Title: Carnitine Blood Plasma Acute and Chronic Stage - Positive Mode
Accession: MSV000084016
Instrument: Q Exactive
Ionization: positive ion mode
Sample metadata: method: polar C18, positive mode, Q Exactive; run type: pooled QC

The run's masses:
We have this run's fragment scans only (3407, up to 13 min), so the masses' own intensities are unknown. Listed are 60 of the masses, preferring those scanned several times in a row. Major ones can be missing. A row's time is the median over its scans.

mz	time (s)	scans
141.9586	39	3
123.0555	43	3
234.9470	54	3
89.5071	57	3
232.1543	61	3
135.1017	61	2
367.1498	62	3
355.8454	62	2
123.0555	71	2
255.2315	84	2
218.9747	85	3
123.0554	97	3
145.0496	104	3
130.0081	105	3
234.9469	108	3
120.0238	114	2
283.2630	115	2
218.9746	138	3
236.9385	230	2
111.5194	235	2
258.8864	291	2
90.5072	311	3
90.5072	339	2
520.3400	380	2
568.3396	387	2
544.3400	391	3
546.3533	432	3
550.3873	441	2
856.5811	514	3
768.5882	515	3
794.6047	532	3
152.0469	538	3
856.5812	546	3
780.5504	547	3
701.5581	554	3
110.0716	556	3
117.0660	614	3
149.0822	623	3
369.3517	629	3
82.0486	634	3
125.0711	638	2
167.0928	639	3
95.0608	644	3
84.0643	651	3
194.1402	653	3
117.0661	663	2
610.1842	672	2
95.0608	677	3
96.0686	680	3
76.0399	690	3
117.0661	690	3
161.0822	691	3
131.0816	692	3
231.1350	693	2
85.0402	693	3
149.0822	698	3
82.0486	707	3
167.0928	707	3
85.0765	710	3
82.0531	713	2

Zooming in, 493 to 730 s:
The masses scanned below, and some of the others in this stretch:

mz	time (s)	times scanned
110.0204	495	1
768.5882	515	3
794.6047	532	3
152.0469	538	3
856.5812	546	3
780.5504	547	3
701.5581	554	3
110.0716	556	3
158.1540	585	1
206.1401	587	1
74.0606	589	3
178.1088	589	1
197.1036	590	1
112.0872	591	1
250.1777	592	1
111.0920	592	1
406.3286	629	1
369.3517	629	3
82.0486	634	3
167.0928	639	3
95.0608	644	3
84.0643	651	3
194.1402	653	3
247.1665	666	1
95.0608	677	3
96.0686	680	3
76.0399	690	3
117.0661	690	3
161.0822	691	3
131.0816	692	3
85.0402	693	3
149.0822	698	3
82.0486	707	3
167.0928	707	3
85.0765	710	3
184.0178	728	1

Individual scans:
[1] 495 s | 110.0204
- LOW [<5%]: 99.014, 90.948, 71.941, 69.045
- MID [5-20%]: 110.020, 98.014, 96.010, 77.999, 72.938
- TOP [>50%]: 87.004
Reads as inorganic or metal-containing ion. This scan alone may not settle the call.

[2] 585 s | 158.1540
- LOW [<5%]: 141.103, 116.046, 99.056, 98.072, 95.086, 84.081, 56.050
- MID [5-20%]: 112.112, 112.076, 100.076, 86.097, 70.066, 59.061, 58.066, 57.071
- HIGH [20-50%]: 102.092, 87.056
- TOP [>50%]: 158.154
C9H20NO+; most likely C9H19NO as [M+H]+. No structure assigned.
Peak formulas, by exact mass:
- 158.154 C9H20NO+ precursor
- 112.112 C7H14N+ loss of C2H6O
- 102.092 C5H12NO+ loss of C4H8
- 100.076 C5H10NO+ loss of C4H10
- 95.086 C7H11+
- 86.097 C5H12N+ loss of C4H8O
- 84.081 C5H10N+ loss of C4H10O
- 70.066 C4H8N+ loss of C5H12O
- 58.066 C3H8N+
- 57.071 C4H9+
- 56.050 C3H6N+

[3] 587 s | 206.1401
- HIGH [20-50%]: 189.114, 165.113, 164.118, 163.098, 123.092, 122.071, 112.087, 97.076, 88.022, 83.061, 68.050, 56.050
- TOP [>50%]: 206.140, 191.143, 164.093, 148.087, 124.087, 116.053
Ion formula C10H16N5+; adduct and structure open. This scan alone may not settle the call.
Peak formulas, by exact mass:
- 206.140 C10H16N5+ precursor
- 189.114 C10H13N4+ loss of NH3
- 165.113 C8H13N4+ loss of C2H3N
- 164.118 C9H14N3+ loss of CH2N2
- 164.093 C7H10N5+ loss of C3H6
- 163.098 C8H11N4+ loss of C2H5N
- 148.087 C8H10N3+ loss of C2H6N2
- 124.087 C6H10N3+ loss of C4H6N2
- 123.092 C7H11N2+ loss of C3H5N3
- 122.071 C6H8N3+ loss of C4H8N2
- 112.087 C5H10N3+ loss of C5H6N2
- 97.076 C5H9N2+
- 83.061 C4H7N2+
- 68.050 C4H6N+
- 56.050 C3H6N+

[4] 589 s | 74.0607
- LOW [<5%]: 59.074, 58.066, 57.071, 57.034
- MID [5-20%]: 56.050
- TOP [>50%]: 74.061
Ion formula probably C3H8NO+.
Peak formulas, by exact mass:
- 74.061 C3H8NO+ precursor
- 57.034 C3H5O+ loss of NH3
- 56.050 C3H6N+ loss of H2O
Ranked candidates for C3H7NO [M+H]+:
- 15% 2-aminoprop-2-en-1-ol, C=C(N)CO
- 11% N-Methylacetamide, CNC(C)=O
- 9% Propanamide, CCC(N)=O
- 8% 3-aminoprop-2-en-1-ol, NC=CCO
- 7% Aminoacetone, CC(=O)CN
- 50% not listed

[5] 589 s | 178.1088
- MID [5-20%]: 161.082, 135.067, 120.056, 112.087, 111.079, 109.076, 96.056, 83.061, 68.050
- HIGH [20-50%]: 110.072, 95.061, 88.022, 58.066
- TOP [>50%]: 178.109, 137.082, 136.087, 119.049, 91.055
Ion formula C8H12N5+; adduct and structure open.
Peak formulas, by exact mass:
- 178.109 C8H12N5+ precursor
- 161.082 C8H9N4+ loss of NH3
- 137.082 C6H9N4+ loss of C2H3N
- 136.087 C7H10N3+ loss of CH2N2
- 135.067 C6H7N4+ loss of C2H5N
- 120.056 C6H6N3+ loss of C2H6N2
- 112.087 C5H10N3+ loss of C3H2N2
- 110.072 C5H8N3+ loss of C3H4N2
- 109.076 C6H9N2+ loss of C2H3N3
- 96.056 C4H6N3+ loss of C4H6N2
- 95.061 C5H7N2+ loss of C3H5N3
- 83.061 C4H7N2+ loss of C4H5N3
- 68.050 C4H6N+
- 58.066 C3H8N+

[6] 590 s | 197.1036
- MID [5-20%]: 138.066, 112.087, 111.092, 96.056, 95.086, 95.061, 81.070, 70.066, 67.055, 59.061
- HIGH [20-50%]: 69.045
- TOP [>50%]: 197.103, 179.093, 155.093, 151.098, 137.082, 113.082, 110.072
C8H13N4O2+; most likely C8H12N4O2 as [M+H]+. No structure assigned.
Peak formulas, by exact mass:
- 197.103 C8H13N4O2+ precursor
- 179.093 C8H11N4O+ loss of H2O
- 155.093 C6H11N4O+ loss of C2H2O
- 151.098 C7H11N4+ loss of CH2O2
- 138.066 C6H8N3O+ loss of C2H5NO
- 137.082 C6H9N4+ loss of C2H4O2
- 113.082 C4H9N4+ loss of C4H4O2
- 112.087 C5H10N3+ loss of C3H3NO2
- 111.092 C6H11N2+ loss of C2H2N2O2
- 110.072 C5H8N3+ loss of C3H5NO2
- 96.056 C4H6N3+
- 95.061 C5H7N2+
- 81.070 C6H9+
- 70.066 C4H8N+
- 69.045 C3H5N2+
- 67.055 C5H7+
- 59.061 C2H7N2+

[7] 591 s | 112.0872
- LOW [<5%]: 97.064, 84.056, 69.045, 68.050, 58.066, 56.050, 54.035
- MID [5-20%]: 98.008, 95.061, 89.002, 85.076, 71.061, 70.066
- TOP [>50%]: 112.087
Ion formula C5H10N3+; adduct and structure open. Class: Azoles.
Peak formulas, by exact mass:
- 112.087 C5H10N3+ precursor
- 95.061 C5H7N2+ loss of NH3
- 85.076 C4H9N2+ loss of HCN
- 84.056 C3H6N3+ loss of C2H4
- 71.061 C3H7N2+ loss of C2H3N
- 70.066 C4H8N+ loss of CH2N2
- 69.045 C3H5N2+ loss of C2H5N
- 68.050 C4H6N+ loss of CH4N2
- 58.066 C3H8N+ loss of C2H2N2
- 56.050 C3H6N+ loss of C2H4N2
- 54.035 C3H4N+ loss of C2H6N2

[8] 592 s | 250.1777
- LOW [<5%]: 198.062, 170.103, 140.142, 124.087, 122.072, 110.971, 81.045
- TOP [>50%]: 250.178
Ion formula C13H25NNaO2+; adduct and structure open. Another ion of the same compound would help confirm this.

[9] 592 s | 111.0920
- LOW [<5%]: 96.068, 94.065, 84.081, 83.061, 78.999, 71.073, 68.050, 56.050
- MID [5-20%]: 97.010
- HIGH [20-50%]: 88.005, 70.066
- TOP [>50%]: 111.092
Ion formula C6H11N2+; adduct and structure open.

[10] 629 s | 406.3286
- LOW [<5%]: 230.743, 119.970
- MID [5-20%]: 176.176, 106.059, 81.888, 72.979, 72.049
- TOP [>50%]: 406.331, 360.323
Mass differences fit CH2O2 to 360.323. Ranked ion formulas (unconfirmed): C20H44N3O5+, score 0.13.

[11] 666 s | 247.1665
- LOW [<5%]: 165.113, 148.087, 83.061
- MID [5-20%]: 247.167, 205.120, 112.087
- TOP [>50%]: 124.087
Ion formula probably C12H19N6+.
Peak formulas, by exact mass:
- 247.167 C12H19N6+ precursor
- 205.120 C9H13N6+ loss of C3H6
- 165.113 C8H13N4+ loss of C4H6N2
- 124.087 C6H10N3+
- 112.087 C5H10N3+
- 83.061 C4H7N2+

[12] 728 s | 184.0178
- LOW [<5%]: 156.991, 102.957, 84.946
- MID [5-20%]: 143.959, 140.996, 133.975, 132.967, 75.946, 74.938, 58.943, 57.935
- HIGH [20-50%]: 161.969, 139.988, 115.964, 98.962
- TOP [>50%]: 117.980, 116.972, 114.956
Reads as inorganic or metal-containing ion.

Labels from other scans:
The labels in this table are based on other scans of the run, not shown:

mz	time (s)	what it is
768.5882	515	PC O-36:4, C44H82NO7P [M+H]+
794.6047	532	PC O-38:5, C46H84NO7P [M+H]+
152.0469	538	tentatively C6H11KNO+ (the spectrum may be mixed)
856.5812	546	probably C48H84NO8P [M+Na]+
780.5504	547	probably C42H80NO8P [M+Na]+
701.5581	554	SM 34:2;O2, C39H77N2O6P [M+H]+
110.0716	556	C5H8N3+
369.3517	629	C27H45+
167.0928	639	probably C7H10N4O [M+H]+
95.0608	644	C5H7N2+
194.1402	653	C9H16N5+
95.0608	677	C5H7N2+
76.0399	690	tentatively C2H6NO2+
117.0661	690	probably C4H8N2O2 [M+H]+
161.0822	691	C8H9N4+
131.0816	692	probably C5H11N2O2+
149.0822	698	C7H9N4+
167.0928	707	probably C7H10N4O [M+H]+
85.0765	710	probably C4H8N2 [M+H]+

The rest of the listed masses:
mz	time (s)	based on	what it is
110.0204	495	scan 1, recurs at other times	probably an inorganic or metal-containing ion (perhaps background, or a peak's tail)
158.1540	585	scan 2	probably C9H19NO [M+H]+
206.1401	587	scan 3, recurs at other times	probably C10H16N5+ (perhaps background, or a peak's tail)
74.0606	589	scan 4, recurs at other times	tentatively C3H8NO+ (perhaps background, or a peak's tail)
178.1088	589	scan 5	C8H12N5+
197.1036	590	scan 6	probably C8H12N4O2 [M+H]+
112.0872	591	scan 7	C5H10N3+
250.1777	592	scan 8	probably C13H25NNaO2+
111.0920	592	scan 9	probably C6H11N2+
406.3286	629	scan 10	unlabelled
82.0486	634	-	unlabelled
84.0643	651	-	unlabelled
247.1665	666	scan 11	tentatively C12H19N6+
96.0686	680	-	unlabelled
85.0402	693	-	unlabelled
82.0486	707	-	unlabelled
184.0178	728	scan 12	probably an inorganic or metal-containing ion